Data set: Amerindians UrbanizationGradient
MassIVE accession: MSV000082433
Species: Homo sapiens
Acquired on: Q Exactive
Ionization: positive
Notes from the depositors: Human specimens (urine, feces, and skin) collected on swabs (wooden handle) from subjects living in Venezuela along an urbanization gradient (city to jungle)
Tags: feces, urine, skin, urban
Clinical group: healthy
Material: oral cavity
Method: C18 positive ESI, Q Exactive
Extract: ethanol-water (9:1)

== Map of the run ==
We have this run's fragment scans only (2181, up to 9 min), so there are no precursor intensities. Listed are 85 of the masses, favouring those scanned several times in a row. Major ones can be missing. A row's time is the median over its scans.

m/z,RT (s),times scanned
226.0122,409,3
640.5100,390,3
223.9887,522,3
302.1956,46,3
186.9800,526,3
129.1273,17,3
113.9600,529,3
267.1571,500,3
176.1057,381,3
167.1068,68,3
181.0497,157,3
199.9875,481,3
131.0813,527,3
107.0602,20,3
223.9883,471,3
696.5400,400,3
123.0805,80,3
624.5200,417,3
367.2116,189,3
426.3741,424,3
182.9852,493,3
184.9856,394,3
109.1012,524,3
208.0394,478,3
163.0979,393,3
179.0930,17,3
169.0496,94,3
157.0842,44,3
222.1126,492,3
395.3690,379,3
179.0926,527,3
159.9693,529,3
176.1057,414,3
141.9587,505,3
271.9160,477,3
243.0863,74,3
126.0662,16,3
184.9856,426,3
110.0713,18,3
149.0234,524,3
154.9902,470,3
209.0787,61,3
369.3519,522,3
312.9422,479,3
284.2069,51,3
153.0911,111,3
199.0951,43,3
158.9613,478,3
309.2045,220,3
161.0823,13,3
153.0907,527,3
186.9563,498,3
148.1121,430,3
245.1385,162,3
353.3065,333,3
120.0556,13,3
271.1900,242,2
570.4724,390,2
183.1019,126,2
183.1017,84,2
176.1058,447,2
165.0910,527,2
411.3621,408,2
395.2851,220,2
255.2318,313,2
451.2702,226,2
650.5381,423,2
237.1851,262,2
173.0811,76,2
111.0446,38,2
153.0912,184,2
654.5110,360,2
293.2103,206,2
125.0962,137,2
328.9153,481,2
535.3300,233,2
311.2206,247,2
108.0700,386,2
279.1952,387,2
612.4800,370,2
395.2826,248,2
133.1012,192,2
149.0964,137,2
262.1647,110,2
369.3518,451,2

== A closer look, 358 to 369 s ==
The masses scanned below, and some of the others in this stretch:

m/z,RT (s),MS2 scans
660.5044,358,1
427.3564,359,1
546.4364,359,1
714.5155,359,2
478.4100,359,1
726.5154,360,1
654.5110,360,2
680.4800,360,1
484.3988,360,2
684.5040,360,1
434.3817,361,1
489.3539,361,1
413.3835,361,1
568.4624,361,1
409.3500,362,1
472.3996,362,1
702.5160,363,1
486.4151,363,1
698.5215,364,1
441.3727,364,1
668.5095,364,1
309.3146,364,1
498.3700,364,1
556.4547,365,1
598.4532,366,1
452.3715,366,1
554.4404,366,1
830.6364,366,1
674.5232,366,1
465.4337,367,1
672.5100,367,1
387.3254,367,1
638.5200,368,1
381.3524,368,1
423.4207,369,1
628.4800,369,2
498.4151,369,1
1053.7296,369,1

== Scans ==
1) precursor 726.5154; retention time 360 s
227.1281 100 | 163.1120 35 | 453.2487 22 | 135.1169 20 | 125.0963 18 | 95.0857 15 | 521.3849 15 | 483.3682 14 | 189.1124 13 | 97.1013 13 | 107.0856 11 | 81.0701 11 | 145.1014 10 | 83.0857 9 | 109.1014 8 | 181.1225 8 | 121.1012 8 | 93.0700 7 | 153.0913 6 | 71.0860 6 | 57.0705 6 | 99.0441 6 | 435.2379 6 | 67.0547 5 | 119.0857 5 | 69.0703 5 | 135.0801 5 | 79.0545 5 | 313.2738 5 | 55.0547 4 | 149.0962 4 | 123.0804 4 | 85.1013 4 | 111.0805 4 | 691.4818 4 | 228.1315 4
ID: Ion C40H72NO10+, likely [M+NH4]+ of C40H68O10; structure open. Confidence 0.81.
Peak formulas, by exact mass:
  55.0547 = C4H7+
  57.0705 = C4H9+
  67.0547 = C5H7+
  69.0703 = C5H9+
  71.0860 = C5H11+
  79.0545 = C6H7+
  81.0701 = C6H9+
  83.0857 = C6H11+
  85.1013 = C6H13+
  93.0700 = C7H9+
  95.0857 = C7H11+
  97.1013 = C7H13+
  99.0441 = C5H7O2+
  107.0856 = C8H11+
  109.1014 = C8H13+
  111.0805 = C7H11O+
  119.0857 = C9H11+
  135.0801 = C9H11O+
  135.1169 = C10H15+
  145.1014 = C11H13+
  149.0962 = C10H13O+
  153.0913 = C9H13O2+
  163.1120 = C11H15O+
  181.1225 = C11H17O2+
  189.1124 = C9H17O4+
  227.1281 = C12H19O4+
  313.2738 = C19H37O3+
  453.2487 = C24H37O8+
  483.3682 = C28H51O6+
  521.3849 = C31H53O6+
  691.4818 = C40H67O9+ (H2O + NH3 lost)

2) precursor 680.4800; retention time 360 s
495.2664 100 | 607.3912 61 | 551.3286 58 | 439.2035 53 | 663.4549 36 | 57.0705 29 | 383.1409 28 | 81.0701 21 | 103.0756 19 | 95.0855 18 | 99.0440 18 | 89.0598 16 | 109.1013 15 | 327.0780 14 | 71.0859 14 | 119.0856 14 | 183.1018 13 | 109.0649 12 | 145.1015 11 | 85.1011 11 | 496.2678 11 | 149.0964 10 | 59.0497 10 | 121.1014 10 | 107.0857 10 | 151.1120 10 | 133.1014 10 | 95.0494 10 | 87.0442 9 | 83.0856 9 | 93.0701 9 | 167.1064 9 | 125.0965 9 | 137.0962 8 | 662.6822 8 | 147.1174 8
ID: [M+NH4]+ of C42H63O4P; a weak lead is Tris(2,4-di-tert-butylphenyl)phosphate, CC(C)(C)c1ccc(OP(=O)(Oc2ccc(C(C)(C)C)cc2C(C)(C)C)Oc2ccc(C(C)(C)C)cc2C(C)(C)C)c(C(C)(C)C)c1 or something close to it. Confidence 0.58.
Structure candidates for C42H63O4P [M+NH4]+, most likely first:
  0.45 Tris(2,4-di-tert-butylphenyl)phosphate, CC(C)(C)c1ccc(OP(=O)(Oc2ccc(C(C)(C)C)cc2C(C)(C)C)Oc2ccc(C(C)(C)C)cc2C(C)(C)C)c(C(C)(C)C)c1
  0.55 none of these
Peak formulas, by exact mass:
  57.0705 = C4H9+
  59.0497 = C3H7O+
  71.0859 = C5H11+
  81.0701 = C6H9+
  83.0856 = C6H11+
  85.1011 = C6H13+
  93.0701 = C7H9+
  95.0494 = C6H7O+
  95.0855 = C7H11+
  107.0857 = C8H11+
  109.0649 = C7H9O+
  109.1013 = C8H13+
  119.0856 = C9H11+
  137.0962 = C9H13O+
  145.1015 = C11H13+
  147.1174 = C11H15+
  149.0964 = C10H13O+
  151.1120 = C10H15O+
  327.0780 = C18H16O4P+
  383.1409 = C22H24O4P+
  439.2035 = C26H32O4P+
  495.2664 = C30H40O4P+
  551.3286 = C34H48O4P+
  607.3912 = C38H56O4P+ (C4H11N lost)
  663.4549 = C42H64O4P+ (NH3 lost)

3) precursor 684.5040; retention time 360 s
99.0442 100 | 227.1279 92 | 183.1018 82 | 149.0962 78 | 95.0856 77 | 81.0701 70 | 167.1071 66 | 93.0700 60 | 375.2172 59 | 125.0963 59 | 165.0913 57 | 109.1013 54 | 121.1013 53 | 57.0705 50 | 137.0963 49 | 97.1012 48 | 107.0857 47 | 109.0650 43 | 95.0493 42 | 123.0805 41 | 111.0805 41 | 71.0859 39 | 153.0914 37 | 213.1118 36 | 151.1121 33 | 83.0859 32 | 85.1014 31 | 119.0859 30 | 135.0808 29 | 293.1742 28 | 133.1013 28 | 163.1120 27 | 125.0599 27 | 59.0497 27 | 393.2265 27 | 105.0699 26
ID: Small ions: 119.0859 C9H11+, 109.1013 C8H13+, 107.0857 C8H11+, 105.0699 C8H9+, 97.1012 C7H13+, 95.0856 C7H11+, 93.0700 C7H9+, 85.1014 C6H13+, 83.0859 C6H11+, 81.0701 C6H9+, 71.0859 C5H11+, 59.0497 C3H7O+, 57.0705 C4H9+. Ranked ion formulas (unconfirmed): C38H70NO9+, score 0.41.

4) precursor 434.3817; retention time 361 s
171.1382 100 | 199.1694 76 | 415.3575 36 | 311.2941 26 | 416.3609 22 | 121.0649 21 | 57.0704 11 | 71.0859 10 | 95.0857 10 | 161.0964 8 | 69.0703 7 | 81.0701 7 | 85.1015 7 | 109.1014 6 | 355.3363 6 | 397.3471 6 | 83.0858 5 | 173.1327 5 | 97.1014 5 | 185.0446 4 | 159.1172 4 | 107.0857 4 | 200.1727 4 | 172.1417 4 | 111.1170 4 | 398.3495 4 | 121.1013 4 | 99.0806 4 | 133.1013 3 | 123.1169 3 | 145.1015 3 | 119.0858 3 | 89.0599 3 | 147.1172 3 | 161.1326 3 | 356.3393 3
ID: Small ions: 173.1327 C13H17+, 109.1014 C8H13+, 95.0857 C7H11+, 85.1015 C6H13+, 83.0858 C6H11+, 81.0701 C6H9+, 71.0859 C5H11+, 69.0703 C5H9+, 57.0704 C4H9+.

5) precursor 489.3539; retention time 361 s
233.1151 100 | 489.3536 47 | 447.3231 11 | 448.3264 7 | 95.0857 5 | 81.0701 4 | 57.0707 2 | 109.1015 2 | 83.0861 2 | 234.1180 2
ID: Best ion formula, uncertain: C28H50NaO5+. Confidence 0.58.
Peak formulas, by exact mass:
  95.0857 = C7H11+
  233.1151 = C12H18NaO3+
  489.3536 = precursor

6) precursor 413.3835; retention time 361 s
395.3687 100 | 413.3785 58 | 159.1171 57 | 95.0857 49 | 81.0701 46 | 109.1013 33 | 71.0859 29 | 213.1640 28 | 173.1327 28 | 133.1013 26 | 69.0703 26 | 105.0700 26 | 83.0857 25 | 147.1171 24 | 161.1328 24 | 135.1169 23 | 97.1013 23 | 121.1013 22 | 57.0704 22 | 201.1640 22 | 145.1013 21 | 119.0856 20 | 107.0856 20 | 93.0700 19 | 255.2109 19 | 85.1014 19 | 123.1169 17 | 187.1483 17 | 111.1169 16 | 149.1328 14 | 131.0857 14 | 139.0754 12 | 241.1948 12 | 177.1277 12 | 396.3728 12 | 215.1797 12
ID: Small ions: 173.1327 C13H17+, 161.1328 C12H17+, 159.1171 C12H15+, 149.1328 C11H17+, 147.1171 C11H15+, 145.1013 C11H13+, 135.1169 C10H15+, 131.0857 C10H11+, 123.1169 C9H15+, 119.0856 C9H11+, 111.1169 C8H15+, 109.1013 C8H13+, 107.0856 C8H11+, 105.0700 C8H9+, 97.1013 C7H13+, 95.0857 C7H11+, 93.0700 C7H9+, 85.1014 C6H13+, 83.0857 C6H11+, 81.0701 C6H9+, 71.0859 C5H11+, 69.0703 C5H9+, 57.0704 C4H9+.

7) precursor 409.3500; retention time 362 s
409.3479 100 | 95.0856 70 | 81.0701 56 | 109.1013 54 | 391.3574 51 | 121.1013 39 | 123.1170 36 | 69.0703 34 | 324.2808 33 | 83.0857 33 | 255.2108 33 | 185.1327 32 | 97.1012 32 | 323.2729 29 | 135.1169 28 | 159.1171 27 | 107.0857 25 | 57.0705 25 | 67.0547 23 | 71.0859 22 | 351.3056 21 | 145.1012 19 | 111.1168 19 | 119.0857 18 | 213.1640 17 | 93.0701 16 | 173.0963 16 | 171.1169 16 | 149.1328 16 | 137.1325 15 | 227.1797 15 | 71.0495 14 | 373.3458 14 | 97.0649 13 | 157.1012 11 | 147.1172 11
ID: Small ions: 171.1169 C13H15+, 159.1171 C12H15+, 157.1012 C12H13+, 149.1328 C11H17+, 147.1172 C11H15+, 145.1012 C11H13+, 137.1325 C10H17+, 135.1169 C10H15+, 123.1170 C9H15+, 119.0857 C9H11+, 111.1168 C8H15+, 109.1013 C8H13+, 107.0857 C8H11+, 97.1012 C7H13+, 95.0856 C7H11+, 93.0701 C7H9+, 83.0857 C6H11+, 81.0701 C6H9+, 71.0859 C5H11+, 69.0703 C5H9+, 67.0547 C5H7+, 57.0705 C4H9+.

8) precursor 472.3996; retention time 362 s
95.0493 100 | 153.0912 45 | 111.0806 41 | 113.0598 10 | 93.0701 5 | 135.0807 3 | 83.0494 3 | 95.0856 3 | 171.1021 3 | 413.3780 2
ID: Ion C27H54NO5+, likely [M+NH4]+ of C27H50O5; structure open. This scan alone may not settle the call. Confidence 0.77.
Peak formulas, by exact mass:
  93.0701 = C7H9+
  95.0493 = C6H7O+
  111.0806 = C7H11O+
  113.0598 = C6H9O2+
  153.0912 = C9H13O2+

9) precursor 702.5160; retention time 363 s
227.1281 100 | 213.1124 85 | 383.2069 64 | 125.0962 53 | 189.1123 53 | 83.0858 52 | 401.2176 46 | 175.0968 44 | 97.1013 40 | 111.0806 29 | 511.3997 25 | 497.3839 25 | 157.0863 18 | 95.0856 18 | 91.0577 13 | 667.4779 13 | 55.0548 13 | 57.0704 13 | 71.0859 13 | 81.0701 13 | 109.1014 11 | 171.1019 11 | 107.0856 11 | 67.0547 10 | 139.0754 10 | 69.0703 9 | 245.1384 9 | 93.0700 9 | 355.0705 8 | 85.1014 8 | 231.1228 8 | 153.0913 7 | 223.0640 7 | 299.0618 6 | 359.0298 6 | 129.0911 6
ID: Best ion formula, uncertain: C38H72NO10+.
Peak formulas, by exact mass:
  55.0548 = C4H7+
  57.0704 = C4H9+
  67.0547 = C5H7+
  69.0703 = C5H9+
  71.0859 = C5H11+
  81.0701 = C6H9+
  83.0858 = C6H11+
  85.1014 = C6H13+
  93.0700 = C7H9+
  95.0856 = C7H11+
  97.1013 = C7H13+
  107.0856 = C8H11+
  109.1014 = C8H13+
  111.0806 = C7H11O+
  129.0911 = C7H13O2+
  139.0754 = C8H11O2+
  153.0913 = C9H13O2+
  157.0863 = C8H13O3+
  171.1019 = C9H15O3+
  175.0968 = C8H15O4+
  189.1123 = C9H17O4+
  213.1124 = C11H17O4+
  227.1281 = C12H19O4+
  231.1228 = C11H19O5+
  245.1384 = C12H21O5+
  383.2069 = C20H31O7+
  401.2176 = C20H33O8+
  497.3839 = C29H53O6+
  511.3997 = C30H55O6+
  667.4779 = C38H67O9+ (H2O + NH3 lost)

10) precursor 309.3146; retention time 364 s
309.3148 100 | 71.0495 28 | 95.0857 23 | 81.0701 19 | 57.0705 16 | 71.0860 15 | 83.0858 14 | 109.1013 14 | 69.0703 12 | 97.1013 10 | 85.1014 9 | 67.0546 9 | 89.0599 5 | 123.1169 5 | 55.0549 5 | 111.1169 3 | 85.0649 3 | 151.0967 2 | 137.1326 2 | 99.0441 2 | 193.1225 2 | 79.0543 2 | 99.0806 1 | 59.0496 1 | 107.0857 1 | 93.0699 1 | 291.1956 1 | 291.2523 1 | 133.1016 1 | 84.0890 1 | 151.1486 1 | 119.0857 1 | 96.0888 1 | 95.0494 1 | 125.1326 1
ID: A weak lead: FOH 21:2, C21H40O, [M+H]+. Confidence 0.52.
Peak formulas, by exact mass:
  55.0549 = C4H7+
  57.0705 = C4H9+
  67.0546 = C5H7+
  69.0703 = C5H9+
  71.0495 = C4H7O+
  71.0860 = C5H11+
  79.0543 = C6H7+
  81.0701 = C6H9+
  83.0858 = C6H11+
  85.0649 = C5H9O+
  85.1014 = C6H13+
  95.0857 = C7H11+
  97.1013 = C7H13+
  109.1013 = C8H13+
  111.1169 = C8H15+
  123.1169 = C9H15+
  137.1326 = C10H17+
  309.3148 = precursor

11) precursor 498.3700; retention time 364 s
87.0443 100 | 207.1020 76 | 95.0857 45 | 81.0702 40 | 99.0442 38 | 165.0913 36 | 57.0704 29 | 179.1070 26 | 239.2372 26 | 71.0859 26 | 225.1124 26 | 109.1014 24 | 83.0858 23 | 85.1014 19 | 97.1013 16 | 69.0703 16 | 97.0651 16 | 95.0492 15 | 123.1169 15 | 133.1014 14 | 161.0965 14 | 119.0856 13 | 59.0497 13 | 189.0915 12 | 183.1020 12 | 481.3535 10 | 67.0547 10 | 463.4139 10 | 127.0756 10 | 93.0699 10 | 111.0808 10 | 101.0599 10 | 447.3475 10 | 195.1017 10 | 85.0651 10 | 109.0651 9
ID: Small ions: 123.1169 C9H15+, 119.0856 C9H11+, 109.1014 C8H13+, 97.1013 C7H13+, 95.0857 C7H11+, 93.0699 C7H9+, 87.0443 C4H7O2+, 85.1014 C6H13+, 83.0858 C6H11+, 81.0702 C6H9+, 71.0859 C5H11+, 69.0703 C5H9+, 67.0547 C5H7+, 59.0497 C3H7O+, 57.0704 C4H9+. Ranked ion formulas (unconfirmed): C28H53NO4P+, score 0.20.

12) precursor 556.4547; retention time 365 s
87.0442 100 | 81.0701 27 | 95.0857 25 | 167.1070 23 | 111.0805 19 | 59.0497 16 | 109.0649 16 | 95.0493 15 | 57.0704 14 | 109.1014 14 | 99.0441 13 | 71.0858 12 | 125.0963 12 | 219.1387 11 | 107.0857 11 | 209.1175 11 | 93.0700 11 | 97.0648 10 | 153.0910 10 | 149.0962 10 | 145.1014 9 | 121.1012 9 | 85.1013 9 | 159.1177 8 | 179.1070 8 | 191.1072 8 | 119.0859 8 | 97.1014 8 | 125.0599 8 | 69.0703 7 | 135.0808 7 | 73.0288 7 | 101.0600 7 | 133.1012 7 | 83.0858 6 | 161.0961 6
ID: Ion C32H62NO6+, likely [M+NH4]+ of C32H58O6; structure open. This scan alone may not settle the call. Confidence 0.78.
Peak formulas, by exact mass:
  57.0704 = C4H9+
  59.0497 = C3H7O+
  69.0703 = C5H9+
  71.0858 = C5H11+
  73.0288 = C3H5O2+
  81.0701 = C6H9+
  83.0858 = C6H11+
  85.1013 = C6H13+
  87.0442 = C4H7O2+
  93.0700 = C7H9+
  95.0493 = C6H7O+
  95.0857 = C7H11+
  97.0648 = C6H9O+
  97.1014 = C7H13+
  99.0441 = C5H7O2+
  101.0600 = C5H9O2+
  107.0857 = C8H11+
  109.0649 = C7H9O+
  109.1014 = C8H13+
  111.0805 = C7H11O+
  119.0859 = C9H11+
  125.0599 = C7H9O2+
  135.0808 = C9H11O+
  145.1014 = C11H13+
  149.0962 = C10H13O+
  153.0910 = C9H13O2+
  159.1177 = C12H15+
  161.0961 = C11H13O+
  167.1070 = C10H15O2+
  179.1070 = C11H15O2+
  191.1072 = C12H15O2+
  209.1175 = C12H17O3+
  219.1387 = C14H19O2+

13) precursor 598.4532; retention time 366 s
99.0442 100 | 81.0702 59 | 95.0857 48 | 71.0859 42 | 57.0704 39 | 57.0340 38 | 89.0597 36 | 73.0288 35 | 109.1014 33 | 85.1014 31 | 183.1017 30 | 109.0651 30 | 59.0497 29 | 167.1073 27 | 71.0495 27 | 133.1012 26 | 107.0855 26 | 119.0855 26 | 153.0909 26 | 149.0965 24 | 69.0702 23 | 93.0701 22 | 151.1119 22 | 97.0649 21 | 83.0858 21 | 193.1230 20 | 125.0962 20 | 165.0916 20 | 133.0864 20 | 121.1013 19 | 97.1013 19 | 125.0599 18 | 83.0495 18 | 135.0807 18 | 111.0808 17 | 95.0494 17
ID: Best ion formula, uncertain: C30H64NO10+. Confidence 0.59.
Peak formulas, by exact mass:
  57.0340 = C3H5O+
  57.0704 = C4H9+
  59.0497 = C3H7O+
  69.0702 = C5H9+
  71.0495 = C4H7O+
  71.0859 = C5H11+
  73.0288 = C3H5O2+
  81.0702 = C6H9+
  83.0495 = C5H7O+
  83.0858 = C6H11+
  85.1014 = C6H13+
  89.0597 = C4H9O2+
  93.0701 = C7H9+
  95.0494 = C6H7O+
  95.0857 = C7H11+
  97.0649 = C6H9O+
  97.1013 = C7H13+
  99.0442 = C5H7O2+
  107.0855 = C8H11+
  109.0651 = C7H9O+
  109.1014 = C8H13+
  111.0808 = C7H11O+
  119.0855 = C9H11+
  125.0599 = C7H9O2+
  135.0807 = C9H11O+
  149.0965 = C10H13O+
  151.1119 = C10H15O+
  153.0909 = C9H13O2+
  165.0916 = C10H13O2+
  167.1073 = C10H15O2+
  183.1017 = C10H15O3+
  193.1230 = C12H17O2+

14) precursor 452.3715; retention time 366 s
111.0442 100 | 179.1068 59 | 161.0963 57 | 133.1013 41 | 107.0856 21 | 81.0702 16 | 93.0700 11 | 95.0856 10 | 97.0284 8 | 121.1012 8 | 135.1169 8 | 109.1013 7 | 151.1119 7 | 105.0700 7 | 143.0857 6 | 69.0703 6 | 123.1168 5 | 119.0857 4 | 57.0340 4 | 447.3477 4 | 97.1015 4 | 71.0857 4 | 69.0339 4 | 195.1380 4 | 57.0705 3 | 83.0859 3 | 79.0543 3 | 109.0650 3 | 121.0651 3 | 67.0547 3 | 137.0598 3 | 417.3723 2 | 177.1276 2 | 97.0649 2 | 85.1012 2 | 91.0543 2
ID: Best ion formula, uncertain: C27H50NO4+. Confidence 0.59.
Peak formulas, by exact mass:
  57.0340 = C3H5O+
  69.0703 = C5H9+
  81.0702 = C6H9+
  93.0700 = C7H9+
  95.0856 = C7H11+
  97.0284 = C5H5O2+
  105.0700 = C8H9+
  107.0856 = C8H11+
  109.1013 = C8H13+
  111.0442 = C6H7O2+
  119.0857 = C9H11+
  123.1168 = C9H15+
  135.1169 = C10H15+
  143.0857 = C11H11+
  151.1119 = C10H15O+
  161.0963 = C11H13O+
  179.1068 = C11H15O2+

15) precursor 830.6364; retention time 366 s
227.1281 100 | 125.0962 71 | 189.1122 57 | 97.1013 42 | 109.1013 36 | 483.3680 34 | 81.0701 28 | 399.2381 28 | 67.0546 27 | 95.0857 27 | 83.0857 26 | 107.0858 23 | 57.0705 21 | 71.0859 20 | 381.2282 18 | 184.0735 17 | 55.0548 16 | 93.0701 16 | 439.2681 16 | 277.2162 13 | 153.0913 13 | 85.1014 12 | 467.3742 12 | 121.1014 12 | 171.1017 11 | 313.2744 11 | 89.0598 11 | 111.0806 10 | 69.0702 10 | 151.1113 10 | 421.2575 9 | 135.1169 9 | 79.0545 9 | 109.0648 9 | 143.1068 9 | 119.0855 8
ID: Ion C46H88NO11+, likely [M+NH4]+ of C46H84O11; structure open. Confidence 0.81.
Peak formulas, by exact mass:
  55.0548 = C4H7+
  57.0705 = C4H9+
  67.0546 = C5H7+
  69.0702 = C5H9+
  71.0859 = C5H11+
  79.0545 = C6H7+
  81.0701 = C6H9+
  83.0857 = C6H11+
  85.1014 = C6H13+
  93.0701 = C7H9+
  95.0857 = C7H11+
  97.1013 = C7H13+
  107.0858 = C8H11+
  109.0648 = C7H9O+
  109.1013 = C8H13+
  111.0806 = C7H11O+
  119.0855 = C9H11+
  135.1169 = C10H15+
  143.1068 = C8H15O2+
  151.1113 = C10H15O+
  153.0913 = C9H13O2+
  171.1017 = C9H15O3+
  189.1122 = C9H17O4+
  227.1281 = C12H19O4+
  277.2162 = C18H29O2+
  313.2744 = C19H37O3+
  381.2282 = C21H33O6+
  399.2381 = C21H35O7+
  421.2575 = C24H37O6+
  439.2681 = C24H39O7+
  467.3742 = C28H51O5+
  483.3680 = C28H51O6+

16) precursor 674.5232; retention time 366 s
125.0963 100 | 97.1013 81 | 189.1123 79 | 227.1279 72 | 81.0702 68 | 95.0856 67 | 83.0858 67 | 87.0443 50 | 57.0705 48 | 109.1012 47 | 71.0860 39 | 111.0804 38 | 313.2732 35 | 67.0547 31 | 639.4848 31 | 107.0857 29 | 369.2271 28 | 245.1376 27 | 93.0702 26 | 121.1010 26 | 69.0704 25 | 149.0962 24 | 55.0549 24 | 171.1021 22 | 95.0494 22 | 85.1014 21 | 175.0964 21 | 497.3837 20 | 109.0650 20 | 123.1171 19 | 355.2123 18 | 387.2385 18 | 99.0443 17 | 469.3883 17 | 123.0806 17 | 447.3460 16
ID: Best ion formula, uncertain: C37H72NO9+.
Peak formulas, by exact mass:
  55.0549 = C4H7+
  57.0705 = C4H9+
  67.0547 = C5H7+
  69.0704 = C5H9+
  71.0860 = C5H11+
  81.0702 = C6H9+
  83.0858 = C6H11+
  85.1014 = C6H13+
  87.0443 = C4H7O2+
  93.0702 = C7H9+
  95.0494 = C6H7O+
  95.0856 = C7H11+
  97.1013 = C7H13+
  99.0443 = C5H7O2+
  107.0857 = C8H11+
  109.0650 = C7H9O+
  109.1012 = C8H13+
  111.0804 = C7H11O+
  123.1171 = C9H15+
  149.0962 = C10H13O+
  171.1021 = C9H15O3+
  175.0964 = C8H15O4+
  189.1123 = C9H17O4+
  227.1279 = C12H19O4+
  245.1376 = C12H21O5+
  313.2732 = C19H37O3+
  355.2123 = C19H31O6+
  369.2271 = C20H33O6+
  387.2385 = C20H35O7+
  469.3883 = C28H53O5+
  497.3837 = C29H53O6+
  639.4848 = C37H67O8+ (H2O + NH3 lost)

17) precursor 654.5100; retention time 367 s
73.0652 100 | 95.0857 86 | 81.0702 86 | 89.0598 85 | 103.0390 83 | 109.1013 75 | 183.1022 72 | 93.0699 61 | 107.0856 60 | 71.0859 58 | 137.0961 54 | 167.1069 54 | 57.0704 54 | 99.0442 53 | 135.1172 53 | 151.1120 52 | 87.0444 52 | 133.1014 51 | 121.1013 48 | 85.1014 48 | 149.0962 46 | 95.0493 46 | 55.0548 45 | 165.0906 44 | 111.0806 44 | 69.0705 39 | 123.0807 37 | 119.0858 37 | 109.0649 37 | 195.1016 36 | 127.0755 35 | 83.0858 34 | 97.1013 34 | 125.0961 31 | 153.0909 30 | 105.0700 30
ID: [M+NH4]+ of C34H68O10; a weak lead is CCCCCCCCCCCCCCCCCCOCCOCCOCCOCCOCCOCCOCCOCC(=O)O or something close to it. This scan alone may not settle the call. Confidence 0.51.
Peak formulas, by exact mass:
  55.0548 = C4H7+
  57.0704 = C4H9+
  69.0705 = C5H9+
  71.0859 = C5H11+
  73.0652 = C4H9O+
  81.0702 = C6H9+
  83.0858 = C6H11+
  85.1014 = C6H13+
  87.0444 = C4H7O2+
  93.0699 = C7H9+
  95.0493 = C6H7O+
  95.0857 = C7H11+
  97.1013 = C7H13+
  99.0442 = C5H7O2+
  103.0390 = C4H7O3+
  105.0700 = C8H9+
  107.0856 = C8H11+
  109.0649 = C7H9O+
  109.1013 = C8H13+
  111.0806 = C7H11O+
  119.0858 = C9H11+
  127.0755 = C7H11O2+
  135.1172 = C10H15+
  137.0961 = C9H13O+
  149.0962 = C10H13O+
  151.1120 = C10H15O+
  153.0909 = C9H13O2+
  165.0906 = C10H13O2+
  167.1069 = C10H15O2+
  183.1022 = C10H15O3+
  195.1016 = C11H15O3+

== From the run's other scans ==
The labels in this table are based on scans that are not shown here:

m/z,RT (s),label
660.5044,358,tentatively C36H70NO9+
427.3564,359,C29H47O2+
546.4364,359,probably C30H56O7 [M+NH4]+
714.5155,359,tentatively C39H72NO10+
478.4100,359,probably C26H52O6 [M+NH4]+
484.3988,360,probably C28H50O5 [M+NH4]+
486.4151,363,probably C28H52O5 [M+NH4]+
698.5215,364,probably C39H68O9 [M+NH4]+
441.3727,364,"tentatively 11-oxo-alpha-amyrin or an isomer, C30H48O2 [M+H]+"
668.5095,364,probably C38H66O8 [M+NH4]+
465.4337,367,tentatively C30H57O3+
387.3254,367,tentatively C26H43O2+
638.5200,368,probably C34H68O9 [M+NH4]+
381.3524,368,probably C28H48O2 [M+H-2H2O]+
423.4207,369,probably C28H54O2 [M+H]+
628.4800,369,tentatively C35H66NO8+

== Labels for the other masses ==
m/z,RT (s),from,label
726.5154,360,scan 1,probably C40H68O10 [M+NH4]+
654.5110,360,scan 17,"tentatively CCCCCCCCCCCCCCCCCCOCCOCCOCCOCCOCCOCCOCCOCC(=O)O or an isomer, C34H68O10 [M+NH4]+, usually a lab contaminant"
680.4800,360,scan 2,"tentatively Tris(2,4-di-tert-butylphenyl)phosphate or an isomer, C42H63O4P [M+NH4]+, usually a lab contaminant"
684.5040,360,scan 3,not assigned
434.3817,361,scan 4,not assigned
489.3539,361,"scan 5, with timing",probably [M+Na]+ of the molecule that gives 484.3988 (C28H50O5)
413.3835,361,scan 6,not assigned
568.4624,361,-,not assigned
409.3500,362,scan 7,not assigned
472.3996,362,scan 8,probably C27H50O5 [M+NH4]+
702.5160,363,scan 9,tentatively C38H72NO10+
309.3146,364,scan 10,"tentatively FOH 21:2, C21H40O [M+H]+"
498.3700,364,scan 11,not assigned
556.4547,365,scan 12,probably C32H58O6 [M+NH4]+
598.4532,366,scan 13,tentatively C30H64NO10+
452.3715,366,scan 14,tentatively C27H50NO4+
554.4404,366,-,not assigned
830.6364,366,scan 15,probably C46H84O11 [M+NH4]+
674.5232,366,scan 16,tentatively C37H72NO9+
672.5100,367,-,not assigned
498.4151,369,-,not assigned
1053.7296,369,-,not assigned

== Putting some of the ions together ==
- At 360 s, 2 masses probably come from one molecule, C28H50O5: 484.3988 [M+NH4]+ and 489.3539 [M+Na]+.